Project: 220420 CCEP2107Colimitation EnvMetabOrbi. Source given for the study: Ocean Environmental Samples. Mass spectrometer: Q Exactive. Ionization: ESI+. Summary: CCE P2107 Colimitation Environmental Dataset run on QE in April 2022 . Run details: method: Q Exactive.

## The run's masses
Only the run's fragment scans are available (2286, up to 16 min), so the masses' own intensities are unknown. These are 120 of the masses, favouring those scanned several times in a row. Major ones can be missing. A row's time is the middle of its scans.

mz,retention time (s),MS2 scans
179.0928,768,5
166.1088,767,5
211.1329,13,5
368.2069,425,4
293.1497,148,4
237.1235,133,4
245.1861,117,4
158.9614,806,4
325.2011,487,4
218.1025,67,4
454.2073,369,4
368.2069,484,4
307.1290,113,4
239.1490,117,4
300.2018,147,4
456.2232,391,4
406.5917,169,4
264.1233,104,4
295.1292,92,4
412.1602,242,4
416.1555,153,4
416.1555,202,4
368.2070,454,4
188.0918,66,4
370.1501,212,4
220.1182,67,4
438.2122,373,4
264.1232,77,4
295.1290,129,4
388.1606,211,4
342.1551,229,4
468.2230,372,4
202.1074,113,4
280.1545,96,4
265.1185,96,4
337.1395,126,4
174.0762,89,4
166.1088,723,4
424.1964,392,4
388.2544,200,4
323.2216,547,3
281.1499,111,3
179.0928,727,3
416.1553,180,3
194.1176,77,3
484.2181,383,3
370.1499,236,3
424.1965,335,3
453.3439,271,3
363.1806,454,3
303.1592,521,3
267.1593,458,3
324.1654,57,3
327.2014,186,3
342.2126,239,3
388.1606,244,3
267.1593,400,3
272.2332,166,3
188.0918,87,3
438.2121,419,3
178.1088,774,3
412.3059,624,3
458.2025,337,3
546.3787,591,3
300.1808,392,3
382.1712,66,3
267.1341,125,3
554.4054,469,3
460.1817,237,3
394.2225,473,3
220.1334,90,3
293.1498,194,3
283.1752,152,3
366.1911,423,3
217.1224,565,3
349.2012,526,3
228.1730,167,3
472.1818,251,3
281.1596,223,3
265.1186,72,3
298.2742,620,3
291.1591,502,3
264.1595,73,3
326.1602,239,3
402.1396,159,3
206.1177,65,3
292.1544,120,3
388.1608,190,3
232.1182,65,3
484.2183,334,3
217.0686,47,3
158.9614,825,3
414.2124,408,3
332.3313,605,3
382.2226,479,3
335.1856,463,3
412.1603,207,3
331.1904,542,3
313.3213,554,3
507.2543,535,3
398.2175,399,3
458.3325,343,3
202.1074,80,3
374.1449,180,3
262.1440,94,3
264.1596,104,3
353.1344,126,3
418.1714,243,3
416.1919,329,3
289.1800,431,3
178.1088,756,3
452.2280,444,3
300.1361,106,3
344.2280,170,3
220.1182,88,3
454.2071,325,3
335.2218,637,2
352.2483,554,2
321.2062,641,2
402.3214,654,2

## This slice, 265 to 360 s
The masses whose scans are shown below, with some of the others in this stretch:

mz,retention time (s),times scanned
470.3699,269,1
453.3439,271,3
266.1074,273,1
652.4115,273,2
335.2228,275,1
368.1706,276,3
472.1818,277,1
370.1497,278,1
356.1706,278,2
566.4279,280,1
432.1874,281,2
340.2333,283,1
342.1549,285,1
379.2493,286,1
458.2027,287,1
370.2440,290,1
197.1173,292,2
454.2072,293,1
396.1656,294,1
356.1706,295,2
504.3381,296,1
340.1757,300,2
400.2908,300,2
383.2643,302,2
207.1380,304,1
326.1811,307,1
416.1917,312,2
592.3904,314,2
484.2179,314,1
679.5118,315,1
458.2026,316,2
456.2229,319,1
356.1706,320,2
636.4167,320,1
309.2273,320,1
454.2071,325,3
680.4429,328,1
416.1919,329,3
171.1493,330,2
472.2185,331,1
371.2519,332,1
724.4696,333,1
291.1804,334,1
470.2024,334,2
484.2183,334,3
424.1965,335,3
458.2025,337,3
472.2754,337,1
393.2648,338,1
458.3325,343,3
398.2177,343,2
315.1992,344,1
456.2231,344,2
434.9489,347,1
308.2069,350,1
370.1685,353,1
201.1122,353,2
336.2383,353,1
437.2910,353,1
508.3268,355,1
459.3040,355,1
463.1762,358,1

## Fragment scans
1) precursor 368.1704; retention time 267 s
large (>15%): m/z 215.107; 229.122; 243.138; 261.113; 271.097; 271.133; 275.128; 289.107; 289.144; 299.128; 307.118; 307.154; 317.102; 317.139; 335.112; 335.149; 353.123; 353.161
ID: Tentative composition C18H26NO7+. (p = 0.81).
Peaks: 215.107: C14H15O2+ | 229.122: C15H17O2+ | 243.138: C16H19O2+ | 261.113: C15H17O4+ | 271.097: C16H15O4+ | 271.133: C17H19O3+ | 275.128: C16H19O4+ (C2H7NO3 lost) | 289.107: C16H17O5+ | 289.144: C17H21O4+ (CH5NO3 lost) | 307.118: C16H19O6+ (C2H7NO lost) | 307.154: C17H23O5+ (CH3NO2 lost)

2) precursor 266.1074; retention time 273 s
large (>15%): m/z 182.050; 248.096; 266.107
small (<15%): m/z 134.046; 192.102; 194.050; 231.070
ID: [M+H]+ of C11H15N5OS, probably CSc1nc(NCC=C(C)CO)c2[nH]cnc2n1. (p = 0.80).
Structure candidates for C11H15N5OS [M+H]+, most likely first: CSc1nc(NCC=C(C)CO)c2[nH]cnc2n1 (0.80) | other (0.20)
Peaks: 182.050: C6H8N5S+ (C5H8O lost) | 231.070: C11H11N4S+ (H2O + NH3 lost) | 248.096: C11H14N5S+ (H2O lost) | 266.107: C11H16N5OS+ (precursor)

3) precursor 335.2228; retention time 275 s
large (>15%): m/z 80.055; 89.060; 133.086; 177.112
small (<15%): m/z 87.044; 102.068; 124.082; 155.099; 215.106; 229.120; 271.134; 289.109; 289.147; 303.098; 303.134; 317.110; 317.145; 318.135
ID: Ion C20H31O4+, likely [M+H]+ of C20H30O4; structure open. (p = 0.77).
Peaks: 87.044: C4H7O2+

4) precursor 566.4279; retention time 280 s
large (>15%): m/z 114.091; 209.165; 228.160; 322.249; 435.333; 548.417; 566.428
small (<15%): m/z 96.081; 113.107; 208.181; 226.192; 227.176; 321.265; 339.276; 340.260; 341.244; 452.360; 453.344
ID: Tentatively O=C1CCCCCNC(=O)CCCCCNC(=O)CCCCCNC(=O)CCCCCNC(=O)CCCCCN1 (C30H55N5O5, [M+H]+). (p = 0.58).
Structure candidates for C30H55N5O5 [M+H]+, most likely first: O=C1CCCCCNC(=O)CCCCCNC(=O)CCCCCNC(=O)CCCCCNC(=O)CCCCCN1 (0.58) | other (0.42)
Peaks: 96.081: C6H10N+ | 113.107: C6H13N2+ | 114.091: C6H12NO+ | 208.181: C12H22N3+ | 209.165: C12H21N2O+ | 226.192: C12H24N3O+ | 227.176: C12H23N2O2+ | 228.160: C12H22NO3+ | 321.265: C18H33N4O+ | 322.249: C18H32N3O2+ | 339.276: C18H35N4O2+ | 340.260: C18H34N3O3+ | 341.244: C18H33N2O4+ | 435.333: C24H43N4O3+ | 452.360: C24H46N5O3+ | 453.344: C24H45N4O4+ | 548.417: C30H54N5O4+ (H2O lost) | 566.428: C30H56N5O5+ (precursor)

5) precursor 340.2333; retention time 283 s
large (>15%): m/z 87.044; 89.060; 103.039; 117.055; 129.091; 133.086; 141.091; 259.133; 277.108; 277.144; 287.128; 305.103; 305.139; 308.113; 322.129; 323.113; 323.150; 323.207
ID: [M+NH4]+ of C15H30O7; a weak lead is C=CCOCCOCCOCCOCCOCCOCCO or something close to it. (p = 0.50).
Structure candidates for C15H30O7 [M+NH4]+, most likely first: C=CCOCCOCCOCCOCCOCCOCCO (0.43) | C=C(C)OCCOCCOCCOCCOCCOCCO (0.04) | other (0.53)
Peaks: 87.044: C4H7O2+ | 89.060: C4H9O2+ | 103.039: C4H7O3+ | 117.055: C5H9O3+ | 129.091: C7H13O2+ | 133.086: C6H13O3+ | 141.091: C8H13O2+ | 323.207: C15H31O7+ (NH3 lost)

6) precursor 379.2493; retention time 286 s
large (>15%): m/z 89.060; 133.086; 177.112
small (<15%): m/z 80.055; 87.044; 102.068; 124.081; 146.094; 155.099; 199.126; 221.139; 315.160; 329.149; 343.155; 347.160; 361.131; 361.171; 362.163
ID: Tentative composition C22H35O5+. (p = 0.74).
Peaks: 87.044: C4H7O2+

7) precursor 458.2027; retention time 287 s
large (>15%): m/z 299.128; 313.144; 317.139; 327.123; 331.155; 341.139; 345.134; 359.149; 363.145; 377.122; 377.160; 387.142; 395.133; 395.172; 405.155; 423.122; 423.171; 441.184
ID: Ion C21H32NO10+, likely [M+NH4]+ of C21H28O10; structure open. (p = 0.98).
Peaks: 299.128: C18H19O4+ | 313.144: C19H21O4+ | 317.139: C18H21O5+ | 327.123: C19H19O5+ | 331.155: C19H23O5+ | 341.139: C20H21O5+ | 345.134: C19H21O6+ | 359.149: C20H23O6+ | 363.145: C19H23O7+ | 377.122: C19H21O8+ | 377.160: C20H25O7+ | 405.155: C21H25O8+ (2 H2O + NH3 lost)

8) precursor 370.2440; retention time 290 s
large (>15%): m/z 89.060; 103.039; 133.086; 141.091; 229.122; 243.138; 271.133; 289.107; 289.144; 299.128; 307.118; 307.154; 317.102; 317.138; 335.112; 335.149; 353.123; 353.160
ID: Ion C16H36NO8+, likely [M+NH4]+ of C16H32O8; structure open. Much of the strong signal is not assigned to this ion.

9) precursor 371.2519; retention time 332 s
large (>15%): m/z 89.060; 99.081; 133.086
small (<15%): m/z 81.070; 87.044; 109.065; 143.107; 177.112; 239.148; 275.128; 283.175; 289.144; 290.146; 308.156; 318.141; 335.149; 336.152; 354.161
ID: Low-mass fragments fit 143.107 C8H15O2+, 133.086 C6H13O3+, 99.081 C6H11O+, 89.060 C4H9O2+, 87.044 C4H7O2+, 81.070 C6H9+. Commonly read as 133.086 (polyethylene glycol unit), 89.060 (polyethylene glycol unit), though other structures fit.

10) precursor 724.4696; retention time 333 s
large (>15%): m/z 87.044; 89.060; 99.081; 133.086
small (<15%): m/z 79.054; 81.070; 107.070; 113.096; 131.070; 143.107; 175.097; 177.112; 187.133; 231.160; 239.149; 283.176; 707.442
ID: Ion C32H70NO16+, likely [M+NH4]+ of C32H66O16; structure open. (p = 0.80).
Peaks: 81.070: C6H9+ | 87.044: C4H7O2+ | 89.060: C4H9O2+ | 99.081: C6H11O+ | 131.070: C6H11O3+ | 133.086: C6H13O3+ | 143.107: C8H15O2+ | 177.112: C8H17O4+ | 187.133: C10H19O3+ | 707.442: C32H67O16+ (NH3 lost)

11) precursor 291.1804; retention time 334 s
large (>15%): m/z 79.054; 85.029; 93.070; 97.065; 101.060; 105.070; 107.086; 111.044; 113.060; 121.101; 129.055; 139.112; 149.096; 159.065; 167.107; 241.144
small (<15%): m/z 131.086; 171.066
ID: Ion C14H27O6+, likely [M+H]+ of C14H26O6; structure open. (p = 0.88).
Peaks: 79.054: C6H7+ | 85.029: C4H5O2+ | 93.070: C7H9+ | 97.065: C6H9O+ | 101.060: C5H9O2+ | 105.070: C8H9+ | 107.086: C8H11+ | 111.044: C6H7O2+ | 113.060: C6H9O2+ | 121.101: C9H13+ | 129.055: C6H9O3+ | 131.086: C10H11+ | 139.112: C9H15O+ | 149.096: C10H13O+ | 159.065: C7H11O4+ | 241.144: C13H21O4+

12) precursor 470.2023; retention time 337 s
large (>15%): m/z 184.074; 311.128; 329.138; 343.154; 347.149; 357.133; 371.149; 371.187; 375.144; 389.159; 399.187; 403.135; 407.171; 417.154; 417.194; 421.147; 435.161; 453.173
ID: Ion C22H32NO10+, likely [M+NH4]+ of C22H28O10; structure open. (p = 0.94).
Peaks: 311.128: C19H19O4+ | 329.138: C19H21O5+ | 343.154: C20H23O5+ | 347.149: C19H23O6+ | 357.133: C20H21O6+ | 371.149: C21H23O6+ | 375.144: C20H23O7+ | 389.159: C21H25O7+ | 407.171: C21H27O8+ (CH5NO2 lost)

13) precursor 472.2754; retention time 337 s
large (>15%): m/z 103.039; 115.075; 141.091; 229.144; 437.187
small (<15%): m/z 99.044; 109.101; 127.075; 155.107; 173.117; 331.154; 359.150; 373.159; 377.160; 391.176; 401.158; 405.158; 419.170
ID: Tentative composition C20H42NO11+. (p = 0.67).
Peaks: 99.044: C5H7O2+ | 103.039: C4H7O3+ | 109.101: C8H13+ | 115.075: C6H11O2+ | 127.075: C7H11O2+ | 141.091: C8H13O2+ | 155.107: C9H15O2+ | 173.117: C9H17O3+ | 229.144: C12H21O4+

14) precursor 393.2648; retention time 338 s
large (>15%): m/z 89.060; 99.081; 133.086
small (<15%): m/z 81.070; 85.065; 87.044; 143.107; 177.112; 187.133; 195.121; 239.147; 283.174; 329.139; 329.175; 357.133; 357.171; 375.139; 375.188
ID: Tentative composition C23H37O5+. (p = 0.70).
Peaks: 81.070: C6H9+ | 85.065: C5H9O+ | 87.044: C4H7O2+ | 99.081: C6H11O+ | 143.107: C8H15O2+

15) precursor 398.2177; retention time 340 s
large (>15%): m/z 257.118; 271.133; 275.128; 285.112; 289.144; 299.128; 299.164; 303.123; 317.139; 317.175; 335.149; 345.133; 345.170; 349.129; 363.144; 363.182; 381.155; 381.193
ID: Ion C20H32NO7+, likely [M+NH4]+ of C20H28O7; structure open. (p = 0.87).
Peaks: 271.133: C17H19O3+ | 285.112: C17H17O4+ | 289.144: C17H21O4+ | 299.128: C18H19O4+ | 299.164: C19H23O3+ | 303.123: C17H19O5+ | 317.139: C18H21O5+ | 317.175: C19H25O4+ | 335.149: C18H23O6+ | 345.170: C20H25O5+ (2 H2O + NH3 lost) | 363.182: C20H27O6+ (H2O + NH3 lost)

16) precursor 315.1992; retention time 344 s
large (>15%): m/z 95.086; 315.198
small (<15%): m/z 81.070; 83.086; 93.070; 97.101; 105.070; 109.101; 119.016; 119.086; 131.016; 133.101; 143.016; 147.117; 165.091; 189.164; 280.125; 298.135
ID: Low-mass fragments fit 109.101 C8H13+, 105.070 C8H9+, 97.101 C7H13+, 95.086 C7H11+, 93.070 C7H9+, 83.086 C6H11+, 81.070 C6H9+. Candidate ion formulas, none certain: C17H31O3S+ 0.37.

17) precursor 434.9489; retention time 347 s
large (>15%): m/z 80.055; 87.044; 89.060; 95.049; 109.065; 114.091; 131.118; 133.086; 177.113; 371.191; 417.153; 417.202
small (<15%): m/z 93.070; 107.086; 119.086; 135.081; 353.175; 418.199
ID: Low-mass fragments fit 135.081 C9H11O+, 133.086 C6H13O3+, 131.118 C6H15N2O+, 119.086 C9H11+, 114.091 C6H12NO+, 109.065 C7H9O+, 107.086 C8H11+, 95.049 C6H7O+, 93.070 C7H9+, 89.060 C4H9O2+, 87.044 C4H7O2+. Commonly read as 133.086 (polyethylene glycol unit), 89.060 (polyethylene glycol unit), though other structures fit.

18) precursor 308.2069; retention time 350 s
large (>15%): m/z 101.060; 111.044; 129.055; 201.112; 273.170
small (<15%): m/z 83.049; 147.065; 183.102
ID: Composition C14H30NO6+; not identified further. (p = 0.99).
Peaks: 83.049: C5H7O+ | 101.060: C5H9O2+ | 111.044: C6H7O2+ | 129.055: C6H9O3+ | 147.065: C6H11O4+ | 273.170: C14H25O5+ (H2O + NH3 lost)

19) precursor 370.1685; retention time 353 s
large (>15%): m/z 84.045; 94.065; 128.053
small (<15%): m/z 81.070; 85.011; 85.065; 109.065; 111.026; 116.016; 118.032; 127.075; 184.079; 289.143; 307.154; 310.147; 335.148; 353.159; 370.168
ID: Ion C18H28NO5S+, likely [M+H]+ of C18H27NO5S; structure open. (p = 0.83).
Peaks: 81.070: C6H9+ | 84.045: C4H6NO+ | 85.011: C4H5S+ | 85.065: C5H9O+ | 94.065: C6H8N+ | 109.065: C7H9O+ | 111.026: C6H7S+ | 116.016: C4H6NOS+ | 118.032: C4H8NOS+ | 127.075: C7H11O2+ | 128.053: C6H10NS+ | 184.079: C9H14NOS+ | 310.147: C16H24NO3S+ (C2H4O2 lost) | 370.168: C18H28NO5S+ (precursor)

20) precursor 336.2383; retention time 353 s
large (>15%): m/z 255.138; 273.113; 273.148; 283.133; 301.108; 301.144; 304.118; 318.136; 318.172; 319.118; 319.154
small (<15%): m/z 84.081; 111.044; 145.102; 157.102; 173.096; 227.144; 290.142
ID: Composition C16H34NO6+; not identified further. Another ion of the same compound would help confirm this. Much of the strong signal is not assigned to this ion.

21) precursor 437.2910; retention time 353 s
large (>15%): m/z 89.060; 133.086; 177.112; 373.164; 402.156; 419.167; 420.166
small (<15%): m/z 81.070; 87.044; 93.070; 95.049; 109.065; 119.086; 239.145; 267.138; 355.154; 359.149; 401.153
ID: Low-mass fragments fit 133.086 C6H13O3+, 119.086 C9H11+, 109.065 C7H9O+, 95.049 C6H7O+, 93.070 C7H9+, 89.060 C4H9O2+, 87.044 C4H7O2+, 81.070 C6H9+. Commonly read as 133.086 (polyethylene glycol unit), 89.060 (polyethylene glycol unit), though other structures fit.

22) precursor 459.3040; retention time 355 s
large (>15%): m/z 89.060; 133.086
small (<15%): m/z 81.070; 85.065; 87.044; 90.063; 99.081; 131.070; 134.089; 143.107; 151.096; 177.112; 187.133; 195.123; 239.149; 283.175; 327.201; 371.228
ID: Low-mass fragments fit 143.107 C8H15O2+, 133.086 C6H13O3+, 99.081 C6H11O+, 89.060 C4H9O2+, 87.044 C4H7O2+, 81.070 C6H9+. Commonly read as 133.086 (polyethylene glycol unit), 89.060 (polyethylene glycol unit), though other structures fit.

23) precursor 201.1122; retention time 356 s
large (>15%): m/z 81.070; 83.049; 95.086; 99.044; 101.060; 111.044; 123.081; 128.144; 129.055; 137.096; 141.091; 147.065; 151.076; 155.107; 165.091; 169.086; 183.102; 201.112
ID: Possibly a dimer of the ion at 101.060. Neutral losses: H2O to 183.102, CH2O2 to 155.107, C2H4O2 to 141.091, CH2O2 + H2O to 137.096. Low-mass fragments fit 155.107 C9H15O2+, 147.065 C6H11O4+, 141.091 C8H13O2+, 137.096 C9H13O+, 129.055 C6H9O3+, 123.081 C8H11O+, 111.044 C6H7O2+, 101.060 C5H9O2+, 99.044 C5H7O2+, 95.086 C7H11+, 83.049 C5H7O+, 81.070 C6H9+.

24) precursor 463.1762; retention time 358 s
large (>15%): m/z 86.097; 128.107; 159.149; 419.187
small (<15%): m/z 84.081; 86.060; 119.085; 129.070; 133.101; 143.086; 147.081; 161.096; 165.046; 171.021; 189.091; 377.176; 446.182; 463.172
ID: Tentative composition C21H33Cl2N2O5+. (p = 0.72).
Peaks: 86.060: C4H8NO+ | 86.097: C5H12N+ | 128.107: C7H14NO+ | 129.070: C10H9+ | 143.086: C11H11+ | 147.081: C10H11O+ | 159.149: C8H19N2O+ | 165.046: C10H10Cl+ | 189.091: C12H13O2+ | 419.187: C20H33Cl2N2O3+ (CO2 lost) | 463.172: C21H33Cl2N2O5+ (precursor)

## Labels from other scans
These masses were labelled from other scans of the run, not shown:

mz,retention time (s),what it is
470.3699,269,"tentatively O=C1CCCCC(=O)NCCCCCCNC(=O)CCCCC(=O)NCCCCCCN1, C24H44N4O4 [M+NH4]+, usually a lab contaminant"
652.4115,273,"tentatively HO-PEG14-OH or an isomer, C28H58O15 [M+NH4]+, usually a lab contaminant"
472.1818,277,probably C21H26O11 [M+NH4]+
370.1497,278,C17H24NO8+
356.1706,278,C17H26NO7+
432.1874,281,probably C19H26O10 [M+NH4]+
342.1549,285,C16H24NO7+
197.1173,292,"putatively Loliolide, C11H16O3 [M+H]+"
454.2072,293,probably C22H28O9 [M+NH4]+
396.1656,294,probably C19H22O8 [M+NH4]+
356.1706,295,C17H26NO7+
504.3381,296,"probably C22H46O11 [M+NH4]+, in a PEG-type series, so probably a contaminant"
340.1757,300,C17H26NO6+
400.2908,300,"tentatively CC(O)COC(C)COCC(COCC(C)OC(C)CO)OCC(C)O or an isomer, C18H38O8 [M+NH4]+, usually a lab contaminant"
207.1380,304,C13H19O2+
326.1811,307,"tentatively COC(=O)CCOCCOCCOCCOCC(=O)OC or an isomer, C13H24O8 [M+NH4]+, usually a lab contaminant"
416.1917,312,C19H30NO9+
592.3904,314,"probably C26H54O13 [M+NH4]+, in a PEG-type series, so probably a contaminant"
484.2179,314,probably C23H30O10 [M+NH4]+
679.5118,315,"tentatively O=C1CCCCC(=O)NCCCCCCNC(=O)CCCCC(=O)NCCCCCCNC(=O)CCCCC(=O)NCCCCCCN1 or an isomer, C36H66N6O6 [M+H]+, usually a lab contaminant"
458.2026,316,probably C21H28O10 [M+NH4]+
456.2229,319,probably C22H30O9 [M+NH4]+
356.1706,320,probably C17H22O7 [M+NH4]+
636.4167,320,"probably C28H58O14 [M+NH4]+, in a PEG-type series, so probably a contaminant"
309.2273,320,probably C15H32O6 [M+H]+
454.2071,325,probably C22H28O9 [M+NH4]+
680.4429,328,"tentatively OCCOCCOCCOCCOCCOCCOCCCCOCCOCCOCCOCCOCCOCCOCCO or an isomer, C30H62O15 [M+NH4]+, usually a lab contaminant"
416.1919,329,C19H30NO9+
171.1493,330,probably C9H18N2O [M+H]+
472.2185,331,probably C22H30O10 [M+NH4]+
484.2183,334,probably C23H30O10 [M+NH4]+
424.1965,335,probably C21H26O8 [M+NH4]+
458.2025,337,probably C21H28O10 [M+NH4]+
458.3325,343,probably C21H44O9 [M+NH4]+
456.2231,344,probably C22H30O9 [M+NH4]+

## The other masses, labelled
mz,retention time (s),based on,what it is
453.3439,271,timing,"probably [M+H]+ of the molecule that gives 470.3699 (tentatively O=C1CCCCC(=O)NCCCCCCNC(=O)CCCCC(=O)NCCCCCCN1), usually a lab contaminant"
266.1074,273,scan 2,"likely CSc1nc(NCC=C(C)CO)c2[nH]cnc2n1, C11H15N5OS [M+H]+"
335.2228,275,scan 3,probably C20H30O4 [M+H]+
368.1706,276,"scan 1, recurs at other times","tentatively C18H26NO7+ (perhaps background, or a peak's tail)"
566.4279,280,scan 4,"tentatively O=C1CCCCCNC(=O)CCCCCNC(=O)CCCCCNC(=O)CCCCCNC(=O)CCCCCN1, C30H55N5O5 [M+H]+, usually a lab contaminant"
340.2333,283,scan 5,"tentatively C=CCOCCOCCOCCOCCOCCOCCO or an isomer, C15H30O7 [M+NH4]+, usually a lab contaminant"
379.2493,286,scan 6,tentatively C22H35O5+
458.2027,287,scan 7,probably C21H28O10 [M+NH4]+
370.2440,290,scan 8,probably C16H32O8 [M+NH4]+ (the spectrum may be mixed)
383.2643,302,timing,"probably [M+H]+ of the molecule that gives 400.2908 (tentatively CC(O)COC(C)COCC(COCC(C)OC(C)CO)OCC(C)O or an isomer), usually a lab contaminant"
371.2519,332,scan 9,not assigned
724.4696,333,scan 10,"probably C32H66O16 [M+NH4]+, in a PEG-type series, so probably a contaminant"
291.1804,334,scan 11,probably C14H26O6 [M+H]+
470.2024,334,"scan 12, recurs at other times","probably C22H28O10 [M+NH4]+ (perhaps background, or a peak's tail)"
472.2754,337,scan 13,tentatively C20H42NO11+
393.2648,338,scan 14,tentatively C23H37O5+
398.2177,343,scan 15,probably C20H28O7 [M+NH4]+
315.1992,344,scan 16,not assigned
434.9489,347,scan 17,not assigned
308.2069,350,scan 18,C14H30NO6+
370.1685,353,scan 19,probably C18H27NO5S [M+H]+
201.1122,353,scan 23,not assigned
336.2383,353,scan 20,probably C16H34NO6+ (the spectrum may be mixed)
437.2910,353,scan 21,not assigned
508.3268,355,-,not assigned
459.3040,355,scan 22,not assigned
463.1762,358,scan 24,tentatively C21H33Cl2N2O5+

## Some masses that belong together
- At 269 s, 2 masses probably come from one molecule, tentatively O=C1CCCCC(=O)NCCCCCCNC(=O)CCCCC(=O)NCCCCCCN1 (C24H44N4O4), usually a lab contaminant: 470.3699 [M+NH4]+ and 453.3439 [M+H]+.
- At 300 s, 2 masses probably come from one molecule, tentatively CC(O)COC(C)COCC(COCC(C)OC(C)CO)OCC(C)O or an isomer (C18H38O8), usually a lab contaminant: 400.2908 [M+NH4]+ and 383.2643 [M+H]+.